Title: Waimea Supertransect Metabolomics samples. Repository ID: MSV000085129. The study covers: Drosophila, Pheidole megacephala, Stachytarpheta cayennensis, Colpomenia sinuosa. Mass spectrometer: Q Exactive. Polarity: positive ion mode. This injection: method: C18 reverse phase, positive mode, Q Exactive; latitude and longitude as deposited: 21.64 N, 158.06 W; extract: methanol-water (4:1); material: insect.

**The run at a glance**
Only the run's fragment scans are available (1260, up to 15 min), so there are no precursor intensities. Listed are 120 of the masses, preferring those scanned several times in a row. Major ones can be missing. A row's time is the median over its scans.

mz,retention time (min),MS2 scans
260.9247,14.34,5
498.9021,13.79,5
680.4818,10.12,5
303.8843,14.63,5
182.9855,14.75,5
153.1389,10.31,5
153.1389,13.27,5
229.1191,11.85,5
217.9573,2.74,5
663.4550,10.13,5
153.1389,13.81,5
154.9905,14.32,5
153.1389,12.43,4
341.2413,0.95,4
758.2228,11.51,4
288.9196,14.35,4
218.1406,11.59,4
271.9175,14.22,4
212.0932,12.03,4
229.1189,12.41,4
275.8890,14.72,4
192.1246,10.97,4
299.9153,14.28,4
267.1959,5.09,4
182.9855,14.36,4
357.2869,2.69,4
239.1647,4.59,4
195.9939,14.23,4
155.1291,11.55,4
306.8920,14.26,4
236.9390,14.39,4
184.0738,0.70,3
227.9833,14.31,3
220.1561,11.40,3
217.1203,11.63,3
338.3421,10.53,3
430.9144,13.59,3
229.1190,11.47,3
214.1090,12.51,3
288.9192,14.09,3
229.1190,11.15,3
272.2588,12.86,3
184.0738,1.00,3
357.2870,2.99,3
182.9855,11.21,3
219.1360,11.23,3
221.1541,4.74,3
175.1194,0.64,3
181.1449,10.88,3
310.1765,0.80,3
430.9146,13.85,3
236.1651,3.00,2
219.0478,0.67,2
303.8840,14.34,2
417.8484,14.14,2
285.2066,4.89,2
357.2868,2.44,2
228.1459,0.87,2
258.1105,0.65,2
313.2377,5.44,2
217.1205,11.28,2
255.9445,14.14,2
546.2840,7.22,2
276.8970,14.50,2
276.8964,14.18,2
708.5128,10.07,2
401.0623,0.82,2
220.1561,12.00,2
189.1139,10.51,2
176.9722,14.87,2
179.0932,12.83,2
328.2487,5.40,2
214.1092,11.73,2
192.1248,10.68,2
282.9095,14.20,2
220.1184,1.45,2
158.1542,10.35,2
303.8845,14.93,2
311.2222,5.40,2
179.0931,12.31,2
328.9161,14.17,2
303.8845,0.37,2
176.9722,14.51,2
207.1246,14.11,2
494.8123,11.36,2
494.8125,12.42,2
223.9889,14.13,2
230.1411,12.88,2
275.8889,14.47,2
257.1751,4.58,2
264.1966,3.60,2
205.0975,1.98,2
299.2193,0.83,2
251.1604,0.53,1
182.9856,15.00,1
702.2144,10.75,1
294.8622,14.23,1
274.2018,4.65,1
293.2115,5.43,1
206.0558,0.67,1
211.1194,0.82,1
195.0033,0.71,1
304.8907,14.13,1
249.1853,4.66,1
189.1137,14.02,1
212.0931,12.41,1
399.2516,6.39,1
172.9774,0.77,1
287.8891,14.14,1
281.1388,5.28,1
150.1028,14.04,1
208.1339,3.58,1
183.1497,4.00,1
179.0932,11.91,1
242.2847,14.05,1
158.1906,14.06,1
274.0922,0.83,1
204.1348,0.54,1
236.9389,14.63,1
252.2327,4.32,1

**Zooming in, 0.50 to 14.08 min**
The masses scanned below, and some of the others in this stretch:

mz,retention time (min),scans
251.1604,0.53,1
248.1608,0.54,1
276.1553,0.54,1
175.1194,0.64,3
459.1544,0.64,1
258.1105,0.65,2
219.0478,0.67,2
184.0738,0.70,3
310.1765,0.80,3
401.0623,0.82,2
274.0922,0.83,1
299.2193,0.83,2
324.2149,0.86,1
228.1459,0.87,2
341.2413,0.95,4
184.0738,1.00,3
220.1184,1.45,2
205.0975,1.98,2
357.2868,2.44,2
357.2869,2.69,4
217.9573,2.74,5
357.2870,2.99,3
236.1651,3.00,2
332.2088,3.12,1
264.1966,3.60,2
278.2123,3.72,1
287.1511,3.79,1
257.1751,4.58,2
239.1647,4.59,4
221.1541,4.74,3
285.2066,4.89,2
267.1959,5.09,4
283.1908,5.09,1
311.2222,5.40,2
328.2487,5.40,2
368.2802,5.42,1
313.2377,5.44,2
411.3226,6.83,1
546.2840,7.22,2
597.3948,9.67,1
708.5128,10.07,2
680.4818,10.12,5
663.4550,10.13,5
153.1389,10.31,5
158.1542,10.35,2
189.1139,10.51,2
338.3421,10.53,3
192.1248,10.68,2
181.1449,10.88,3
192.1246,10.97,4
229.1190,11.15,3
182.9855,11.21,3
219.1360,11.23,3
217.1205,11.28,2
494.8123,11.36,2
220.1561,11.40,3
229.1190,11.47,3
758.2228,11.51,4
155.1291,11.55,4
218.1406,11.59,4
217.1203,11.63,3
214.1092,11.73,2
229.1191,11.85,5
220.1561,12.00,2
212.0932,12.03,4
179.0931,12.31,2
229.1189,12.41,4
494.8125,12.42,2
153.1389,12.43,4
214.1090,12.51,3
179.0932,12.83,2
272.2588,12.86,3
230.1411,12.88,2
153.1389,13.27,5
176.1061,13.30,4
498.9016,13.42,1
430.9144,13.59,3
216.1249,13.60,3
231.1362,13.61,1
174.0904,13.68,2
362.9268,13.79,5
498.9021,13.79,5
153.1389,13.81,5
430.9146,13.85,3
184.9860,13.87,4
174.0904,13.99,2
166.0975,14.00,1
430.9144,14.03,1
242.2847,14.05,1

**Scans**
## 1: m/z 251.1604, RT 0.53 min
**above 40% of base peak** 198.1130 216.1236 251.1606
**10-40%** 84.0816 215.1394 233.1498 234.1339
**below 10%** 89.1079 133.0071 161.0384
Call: Likely formula C10H22N2O5 ([M+H]+, ion C10H23N2O5+).
Peak formulas, by exact mass:
- 251.1606 precursor
- 234.1339 C10H20NO5+ (loss of NH3)
- 233.1498 C10H21N2O4+ (loss of H2O)
- 216.1236 C10H18NO4+ (loss of H2O + NH3)
- 215.1394 C10H19N2O3+ (loss of 2 H2O)
- 198.1130 C10H16NO3+ (loss of 2 H2O + NH3)
- 89.1079 C4H13N2+
- 84.0816 C5H10N+
Possible structures for C10H22N2O5 [M+H]+ (probability):
- NCCCCNCC(=O)C(O)C(O)C(O)CO (in silico) 0.07
- NCCCCNC(C=O)C(O)C(O)C(O)CO (in silico) 0.06
- other 0.87

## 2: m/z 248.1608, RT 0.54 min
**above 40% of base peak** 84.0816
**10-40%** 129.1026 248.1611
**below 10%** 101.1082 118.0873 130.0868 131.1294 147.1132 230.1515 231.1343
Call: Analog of Lysyl-serine (NCCCCC(N)C(=O)NC(CO)C(=O)O); mass difference +14.0157, +CH2. 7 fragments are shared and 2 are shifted. So [M+H]+ of C10H21N3O4. Most simply one more CH2 (methylated form or homolog), position undetermined.
Peak formulas, by exact mass:
- 248.1611 precursor
- 231.1343 C10H19N2O4+ (loss of NH3)
- 230.1515 C10H20N3O3+ (loss of H2O)
- 147.1132 C6H15N2O2+
- 130.0868 C6H12NO2+
- 129.1026 C6H13N2O+
- 101.1082 C5H13N2+
- 84.0816 C5H10N+

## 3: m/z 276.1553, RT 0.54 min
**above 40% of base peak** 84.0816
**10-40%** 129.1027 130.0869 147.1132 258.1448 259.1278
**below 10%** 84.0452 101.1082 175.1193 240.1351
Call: Likely formula C11H21N3O5 ([M+H]+, ion C11H22N3O5+). Likely class: Carboxylic acids and derivatives.
Peak formulas, by exact mass:
- 240.1351 C11H18N3O3+ (loss of 2 H2O)
- 147.1132 C6H15N2O2+
- 130.0869 C6H12NO2+
- 129.1027 C6H13N2O+
- 101.1082 C5H13N2+
- 84.0816 C5H10N+
- 84.0452 C4H6NO+
Possible structures for C11H21N3O5 [M+H]+ (probability):
- H-Glu-Lys-OH, NCCCCC(NC(=O)C(N)CCC(=O)O)C(=O)O 0.44
- gamma-Glutamyllysine, NCCCCC(NC(=O)CCC(N)C(=O)O)C(=O)O 0.20
- lysylglutamic acid, NCCCCC(N)C(=O)NC(CCC(=O)O)C(=O)O 0.11
- other 0.25

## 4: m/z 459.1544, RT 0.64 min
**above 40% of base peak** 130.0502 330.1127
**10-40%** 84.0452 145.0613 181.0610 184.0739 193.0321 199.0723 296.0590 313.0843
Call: Likely formula C18H26N4O8S ([M+H]+, ion C18H27N4O8S+).
Peak formulas, by exact mass:
- 330.1127 C13H20N3O5S+
- 296.0590 C11H12N4O4S+•
- 199.0723 C8H11N2O4+
- 193.0321 C10H9O2S+
- 181.0610 C8H9N2O3+
- 145.0613 C5H9N2O3+
- 130.0502 C5H8NO3+
- 84.0452 C4H6NO+

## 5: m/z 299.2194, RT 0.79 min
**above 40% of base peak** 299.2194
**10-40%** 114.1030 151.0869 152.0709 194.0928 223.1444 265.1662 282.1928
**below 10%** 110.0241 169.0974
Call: Likely formula C13H26N6O2 ([M+H]+, ion C13H27N6O2+).
Peak formulas, by exact mass:
- 299.2194 precursor
- 169.0974 C8H13N2O2+
- 152.0709 C8H10NO2+
- 151.0869 C8H11N2O+
- 114.1030 C5H12N3+
- 110.0241 C5H4NO2+
Possible structures for C13H26N6O2 [M+H]+ (probability):
- N=C(N)NCCCCNC(=O)C=CC(=O)NCCCCN (in silico) 0.22
- other 0.78

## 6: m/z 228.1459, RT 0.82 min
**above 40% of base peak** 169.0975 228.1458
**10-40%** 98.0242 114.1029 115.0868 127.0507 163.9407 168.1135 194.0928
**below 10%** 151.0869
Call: Composition C9H18N5O2+; not identified further.
Peak formulas, by exact mass:
- 228.1458 precursor
- 169.0975 C8H13N2O2+ (loss of CH5N3)
- 168.1135 C8H14N3O+ (loss of CH4N2O)
- 151.0869 C8H11N2O+ (loss of CH7N3O)
- 127.0507 C5H7N2O2+
- 115.0868 C5H11N2O+
- 114.1029 C5H12N3+
- 98.0242 C4H4NO2+

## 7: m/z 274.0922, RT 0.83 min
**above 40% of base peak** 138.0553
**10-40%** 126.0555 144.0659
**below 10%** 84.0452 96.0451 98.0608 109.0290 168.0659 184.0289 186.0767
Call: Composition C11H16NO7+; not identified further.
Peak formulas, by exact mass:
- 186.0767 C8H12NO4+ (loss of C3H4O3)
- 168.0659 C8H10NO3+
- 144.0659 C6H10NO3+
- 138.0553 C7H8NO2+
- 126.0555 C6H8NO2+
- 98.0608 C5H8NO+
- 96.0451 C5H6NO+
- 84.0452 C4H6NO+
Possible structures (probability):
- C=C(OC1C(O)C(CO)OC(O)C1NC(C)=O)C(=O)O as [M+H-H2O]+ 0.12
- CC(=O)NC1C(O)OC(CO)C(O)C1OC(CO)C(=O)O as [M+H-2H2O]+ (in silico) 0.06
- CC(=O)NC1C(OC(CO)C(=O)O)OC(CO)C(O)C1O as [M+H-2H2O]+ (in silico) 0.04
- other 0.78

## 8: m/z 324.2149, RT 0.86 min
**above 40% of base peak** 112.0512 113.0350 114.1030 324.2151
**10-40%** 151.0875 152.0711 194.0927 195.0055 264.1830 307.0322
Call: Composition C14H26N7O2+; not identified further. This ion alone may not settle the call.
Peak formulas, by exact mass:
- 324.2151 precursor
- 264.1830 C13H22N5O+ (loss of CH4N2O)
- 194.0927 C9H12N3O2+
- 152.0711 C8H10NO2+
- 151.0875 C8H11N2O+
- 114.1030 C5H12N3+
- 113.0350 C4H5N2O2+
- 112.0512 C4H6N3O+

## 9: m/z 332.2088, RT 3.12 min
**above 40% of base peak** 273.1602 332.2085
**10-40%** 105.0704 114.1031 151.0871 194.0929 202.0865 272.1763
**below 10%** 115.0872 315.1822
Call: Likely formula C17H25N5O2 ([M+H]+, ion C17H26N5O2+).
Peak formulas, by exact mass:
- 332.2085 precursor
- 272.1763 C16H22N3O+ (loss of CH4N2O)
- 202.0865 C12H12NO2+
- 194.0929 C9H12N3O2+
- 151.0871 C8H11N2O+
- 115.0872 C5H11N2O+
- 114.1031 C5H12N3+
- 105.0704 C8H9+
Possible structures for C17H25N5O2 [M+H]+ (probability):
- N=C(N)NCCCCNC(=O)C=CC(=O)NCCc1ccccc1 (in silico) 0.14
- other 0.86

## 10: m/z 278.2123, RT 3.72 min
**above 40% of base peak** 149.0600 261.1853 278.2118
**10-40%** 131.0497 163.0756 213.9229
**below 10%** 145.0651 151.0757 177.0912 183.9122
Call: Composition C17H28NO2+; not identified further.
Peak formulas, by exact mass:
- 278.2118 precursor
- 261.1853 C17H25O2+ (loss of NH3)
- 177.0912 C11H13O2+
- 163.0756 C10H11O2+
- 151.0757 C9H11O2+
- 149.0600 C9H9O2+
- 145.0651 C10H9O+
- 131.0497 C9H7O+

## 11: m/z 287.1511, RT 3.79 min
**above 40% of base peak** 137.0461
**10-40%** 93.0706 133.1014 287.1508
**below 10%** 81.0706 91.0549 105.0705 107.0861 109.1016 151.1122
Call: Formula only (level 4): C15H18N4O2, [M+H]+.
Peak formulas, by exact mass:
- 287.1508 precursor
- 151.1122 C10H15O+
- 137.0461 C5H5N4O+
- 133.1014 C10H13+
- 107.0861 C8H11+
- 93.0706 C7H9+
- 81.0706 C6H9+

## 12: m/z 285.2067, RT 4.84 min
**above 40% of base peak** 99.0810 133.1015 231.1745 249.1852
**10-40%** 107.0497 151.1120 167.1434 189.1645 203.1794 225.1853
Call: Composition C16H29O4+; not identified further.
Peak formulas, by exact mass:
- 249.1852 C16H25O2+ (loss of 2 H2O)
- 225.1853 C14H25O2+ (loss of C2H4O2)
- 189.1645 C14H21+
- 167.1434 C11H19O+
- 151.1120 C10H15O+
- 133.1015 C10H13+
- 107.0497 C7H7O+
- 99.0810 C6H11O+

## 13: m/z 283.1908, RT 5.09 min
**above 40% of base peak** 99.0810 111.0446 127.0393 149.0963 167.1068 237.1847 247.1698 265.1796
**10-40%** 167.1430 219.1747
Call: Composition C16H27O4+; not identified further.
Peak formulas, by exact mass:
- 247.1698 C16H23O2+ (loss of 2 H2O)
- 219.1747 C15H23O+ (loss of CH2O2 + H2O)
- 167.1430 C11H19O+
- 167.1068 C10H15O2+
- 149.0963 C10H13O+
- 127.0393 C6H7O3+
- 111.0446 C6H7O2+
- 99.0810 C6H11O+

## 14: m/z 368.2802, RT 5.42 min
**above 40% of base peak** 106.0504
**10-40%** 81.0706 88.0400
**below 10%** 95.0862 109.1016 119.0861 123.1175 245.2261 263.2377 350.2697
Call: Composition C21H38NO4+; not identified further.
Peak formulas, by exact mass:
- 350.2697 C21H36NO3+ (loss of H2O)
- 263.2377 C18H31O+
- 109.1016 C8H13+
- 106.0504 C3H8NO3+
- 95.0862 C7H11+
- 88.0400 C3H6NO2+
- 81.0706 C6H9+

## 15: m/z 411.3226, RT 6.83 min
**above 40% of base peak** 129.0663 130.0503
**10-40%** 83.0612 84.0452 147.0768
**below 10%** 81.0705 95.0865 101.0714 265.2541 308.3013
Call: Likely formula C23H42N2O4 ([M+H]+, ion C23H43N2O4+). Likely class: Carboxylic acids and derivatives.
Peak formulas, by exact mass:
- 265.2541 C18H33O+
- 147.0768 C5H11N2O3+
- 130.0503 C5H8NO3+
- 129.0663 C5H9N2O2+
- 101.0714 C4H9N2O+
- 84.0452 C4H6NO+
- 83.0612 C4H7N2+

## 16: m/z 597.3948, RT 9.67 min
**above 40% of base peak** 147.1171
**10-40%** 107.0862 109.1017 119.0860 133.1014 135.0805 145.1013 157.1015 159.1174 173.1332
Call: Composition C40H53O4+; not identified further. Likely class: Prenol lipids.
Peak formulas, by exact mass:
- 173.1332 C13H17+
- 159.1174 C12H15+
- 157.1015 C12H13+
- 147.1171 C11H15+
- 145.1013 C11H13+
- 135.0805 C9H11O+
- 133.1014 C10H13+
- 119.0860 C9H11+
- 109.1017 C8H13+
- 107.0862 C8H11+

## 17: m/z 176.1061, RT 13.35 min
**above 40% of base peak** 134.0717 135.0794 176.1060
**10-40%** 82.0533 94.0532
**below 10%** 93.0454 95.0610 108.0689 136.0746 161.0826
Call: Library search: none. Formula: undetermined. Small ions: 134.0717 C7H8N3+.

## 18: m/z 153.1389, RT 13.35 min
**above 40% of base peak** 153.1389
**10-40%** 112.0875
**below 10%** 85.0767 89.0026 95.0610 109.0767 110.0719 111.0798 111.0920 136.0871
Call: Ion formula probably C9H17N2+. This spectrum alone may not be enough to confirm it.

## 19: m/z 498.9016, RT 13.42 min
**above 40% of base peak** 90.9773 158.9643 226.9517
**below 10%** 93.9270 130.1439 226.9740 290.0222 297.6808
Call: Likely salt cluster ion.

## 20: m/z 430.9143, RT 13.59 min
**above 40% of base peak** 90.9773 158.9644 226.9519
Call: Likely salt cluster ion.

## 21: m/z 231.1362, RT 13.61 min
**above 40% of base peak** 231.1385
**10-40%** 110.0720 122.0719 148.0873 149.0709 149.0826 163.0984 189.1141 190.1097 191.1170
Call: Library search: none. Ranked ion formulas (unconfirmed): C11H15N6+ 0.60. If C11H15N6+: assigned ions: 190.1097 C9H12N5+, 189.1141 C10H13N4+, 163.0984 C8H11N4+, 149.0826 C7H9N4+, 148.0873 C8H10N3+, 122.0719 C6H8N3+, 110.0720 C5H8N3+.

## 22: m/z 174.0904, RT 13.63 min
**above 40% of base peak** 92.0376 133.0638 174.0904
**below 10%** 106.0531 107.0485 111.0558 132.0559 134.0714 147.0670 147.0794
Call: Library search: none. Formula: undetermined. Precursor loses HCN to 147.0794. Small ions: 147.0670 C7H7N4+, 132.0559 C7H6N3+.

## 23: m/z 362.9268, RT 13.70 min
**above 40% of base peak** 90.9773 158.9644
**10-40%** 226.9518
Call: Likely salt cluster ion.

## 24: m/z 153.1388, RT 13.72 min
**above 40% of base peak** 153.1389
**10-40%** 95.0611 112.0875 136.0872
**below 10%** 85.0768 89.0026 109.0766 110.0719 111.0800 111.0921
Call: Composition C9H17N2+; not identified further. A better scan would help confirm this.

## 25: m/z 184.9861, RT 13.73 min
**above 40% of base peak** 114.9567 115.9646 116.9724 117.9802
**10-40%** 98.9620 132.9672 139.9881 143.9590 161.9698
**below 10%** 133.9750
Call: Likely inorganic or metal-containing ion.

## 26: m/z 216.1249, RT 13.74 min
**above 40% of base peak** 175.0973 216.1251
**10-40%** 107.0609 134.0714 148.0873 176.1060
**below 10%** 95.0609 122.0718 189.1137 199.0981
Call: Composition C11H14N5+; not identified further.
Peak formulas, by exact mass:
- 216.1251 precursor
- 199.0981 C11H11N4+ (loss of NH3)
- 189.1137 C10H13N4+ (loss of HCN)
- 176.1060 C9H12N4+•
- 148.0873 C8H10N3+ (loss of C3H4N2)
- 134.0714 C7H8N3+ (loss of C4H6N2)
- 122.0718 C6H8N3+ (loss of C5H6N2)
- 107.0609 C6H7N2+
- 95.0609 C5H7N2+

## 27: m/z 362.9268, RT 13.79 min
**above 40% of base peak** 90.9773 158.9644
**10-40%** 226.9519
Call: Likely salt cluster ion.

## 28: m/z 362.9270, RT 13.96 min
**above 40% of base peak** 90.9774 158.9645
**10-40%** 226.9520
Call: Likely salt cluster ion.

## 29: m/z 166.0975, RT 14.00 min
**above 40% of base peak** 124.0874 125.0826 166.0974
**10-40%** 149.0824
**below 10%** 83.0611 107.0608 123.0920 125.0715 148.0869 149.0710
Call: Likely formula C8H11N3O ([M+H]+, ion C8H12N3O+).
Peak formulas, by exact mass:
- 166.0974 precursor
- 148.0869 C8H10N3+ (loss of H2O)
- 125.0715 C6H9N2O+ (loss of C2H3N)
- 124.0874 C6H10N3+ (loss of C2H2O)
- 83.0611 C4H7N2+ (loss of C4H5NO)
Possible structures for C8H11N3O [M+H]+ (probability):
- N-(2,5-dimethylpyrimidin-4-yl)acetamide, CC(=O)Nc1nc(C)ncc1C (in silico) 0.09
- CC(=O)Nc1cnc(C)nc1C (in silico) 0.04
- CC(=O)Nc1nc(C)cnc1C (in silico) 0.04
- other 0.83

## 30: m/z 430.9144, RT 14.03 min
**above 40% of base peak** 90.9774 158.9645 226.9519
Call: Likely salt cluster ion.

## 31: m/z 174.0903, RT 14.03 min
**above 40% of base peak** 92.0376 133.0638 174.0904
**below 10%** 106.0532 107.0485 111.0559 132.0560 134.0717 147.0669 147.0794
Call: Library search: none. Formula: undetermined. Precursor loses HCN to 147.0794. Small ions: 147.0669 C7H7N4+, 134.0717 C7H8N3+, 132.0560 C7H6N3+.

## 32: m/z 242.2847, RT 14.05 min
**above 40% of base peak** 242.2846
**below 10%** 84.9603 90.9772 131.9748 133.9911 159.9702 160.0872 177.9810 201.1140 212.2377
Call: Ion formula probably C16H36N+. A better scan would help confirm this.

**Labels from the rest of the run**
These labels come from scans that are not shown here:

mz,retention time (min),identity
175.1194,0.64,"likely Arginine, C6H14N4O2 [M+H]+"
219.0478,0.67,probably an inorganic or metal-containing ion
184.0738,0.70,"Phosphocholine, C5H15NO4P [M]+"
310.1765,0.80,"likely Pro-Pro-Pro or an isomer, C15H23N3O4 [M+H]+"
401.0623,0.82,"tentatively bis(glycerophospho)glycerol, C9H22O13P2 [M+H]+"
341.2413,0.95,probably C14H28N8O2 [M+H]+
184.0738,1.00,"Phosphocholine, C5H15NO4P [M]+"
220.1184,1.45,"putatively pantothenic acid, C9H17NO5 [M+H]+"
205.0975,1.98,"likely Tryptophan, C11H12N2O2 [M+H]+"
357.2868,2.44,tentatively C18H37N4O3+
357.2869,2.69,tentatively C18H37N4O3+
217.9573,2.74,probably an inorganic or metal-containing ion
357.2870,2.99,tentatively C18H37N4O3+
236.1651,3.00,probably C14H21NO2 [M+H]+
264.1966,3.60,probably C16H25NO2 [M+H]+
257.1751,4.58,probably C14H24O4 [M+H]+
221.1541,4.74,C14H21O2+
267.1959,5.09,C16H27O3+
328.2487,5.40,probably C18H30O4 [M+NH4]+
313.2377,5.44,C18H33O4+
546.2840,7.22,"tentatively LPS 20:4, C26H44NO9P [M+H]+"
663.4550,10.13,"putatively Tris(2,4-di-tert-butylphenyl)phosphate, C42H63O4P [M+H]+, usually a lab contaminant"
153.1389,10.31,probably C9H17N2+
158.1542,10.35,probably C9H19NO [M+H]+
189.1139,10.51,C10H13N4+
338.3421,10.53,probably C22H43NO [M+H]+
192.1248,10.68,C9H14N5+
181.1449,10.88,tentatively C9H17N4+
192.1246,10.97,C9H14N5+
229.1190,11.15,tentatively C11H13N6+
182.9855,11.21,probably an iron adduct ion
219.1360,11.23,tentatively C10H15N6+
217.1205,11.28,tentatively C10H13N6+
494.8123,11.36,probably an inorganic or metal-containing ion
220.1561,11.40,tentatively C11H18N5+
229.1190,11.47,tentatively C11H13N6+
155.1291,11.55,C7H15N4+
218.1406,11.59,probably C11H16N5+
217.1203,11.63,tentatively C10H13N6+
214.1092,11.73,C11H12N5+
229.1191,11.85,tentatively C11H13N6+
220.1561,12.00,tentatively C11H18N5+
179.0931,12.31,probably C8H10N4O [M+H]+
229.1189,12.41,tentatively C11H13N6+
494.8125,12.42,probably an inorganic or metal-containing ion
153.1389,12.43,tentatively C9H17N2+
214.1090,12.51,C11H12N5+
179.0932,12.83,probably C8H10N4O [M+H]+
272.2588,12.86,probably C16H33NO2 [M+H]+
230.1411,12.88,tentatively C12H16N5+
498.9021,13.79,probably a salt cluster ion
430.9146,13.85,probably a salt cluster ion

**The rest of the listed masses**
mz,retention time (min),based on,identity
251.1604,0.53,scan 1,probably C10H22N2O5 [M+H]+
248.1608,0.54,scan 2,probably C10H21N3O4 [M+H]+
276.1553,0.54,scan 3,probably C11H21N3O5 [M+H]+
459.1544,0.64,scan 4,probably C18H26N4O8S [M+H]+
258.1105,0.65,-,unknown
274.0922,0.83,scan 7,C11H16NO7+
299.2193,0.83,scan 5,probably C13H26N6O2 [M+H]+
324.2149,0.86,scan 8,probably C14H26N7O2+
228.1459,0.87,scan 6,C9H18N5O2+
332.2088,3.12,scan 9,probably C17H25N5O2 [M+H]+
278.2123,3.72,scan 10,C17H28NO2+
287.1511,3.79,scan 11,probably C15H18N4O2 [M+H]+
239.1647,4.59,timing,probably [M+H-H2O]+ of the molecule that gives 257.1751 (C14H24O4)
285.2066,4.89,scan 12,C16H29O4+
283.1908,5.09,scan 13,C16H27O4+
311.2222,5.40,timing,probably [M+H]+ of the molecule that gives 328.2487 (C18H30O4)
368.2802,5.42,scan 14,C21H38NO4+
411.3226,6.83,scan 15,probably C23H42N2O4 [M+H]+
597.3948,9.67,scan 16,C40H53O4+
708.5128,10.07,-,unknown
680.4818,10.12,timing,"probably [M+NH4]+ of the molecule that gives 663.4550 (putatively Tris(2,4-di-tert-butylphenyl)phosphate), usually a lab contaminant"
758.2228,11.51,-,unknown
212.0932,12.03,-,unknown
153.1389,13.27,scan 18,tentatively C9H17N2+
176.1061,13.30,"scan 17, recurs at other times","unknown (perhaps background, or a peak's tail)"
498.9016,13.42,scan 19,probably a salt cluster ion
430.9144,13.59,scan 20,probably a salt cluster ion
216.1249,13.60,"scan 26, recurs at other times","C11H14N5+ (perhaps background, or a peak's tail)"
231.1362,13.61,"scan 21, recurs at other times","unknown (perhaps background, or a peak's tail)"
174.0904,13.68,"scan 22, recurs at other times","unknown (perhaps background, or a peak's tail)"
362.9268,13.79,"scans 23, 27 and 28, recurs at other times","probably a salt cluster ion (perhaps background, or a peak's tail)"
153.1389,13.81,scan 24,probably C9H17N2+
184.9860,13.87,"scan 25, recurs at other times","probably an inorganic or metal-containing ion (perhaps background, or a peak's tail)"
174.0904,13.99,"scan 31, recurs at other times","unknown (perhaps background, or a peak's tail)"
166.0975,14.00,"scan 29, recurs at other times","probably C8H11N3O [M+H]+ (perhaps background, or a peak's tail)"
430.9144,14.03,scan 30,probably a salt cluster ion
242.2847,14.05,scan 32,tentatively C16H36N+

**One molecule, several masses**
- At 4.58 min, 2 masses probably come from one molecule, C14H24O4: 257.1751 [M+H]+ and 239.1647 [M+H-H2O]+.
- At 5.40 min, 2 masses probably come from one molecule, C18H30O4: 328.2487 [M+NH4]+ and 311.2222 [M+H]+.
- At 10.13 min, 2 masses probably come from one molecule, putatively Tris(2,4-di-tert-butylphenyl)phosphate (C42H63O4P), usually a lab contaminant: 663.4550 [M+H]+ and 680.4818 [M+NH4]+.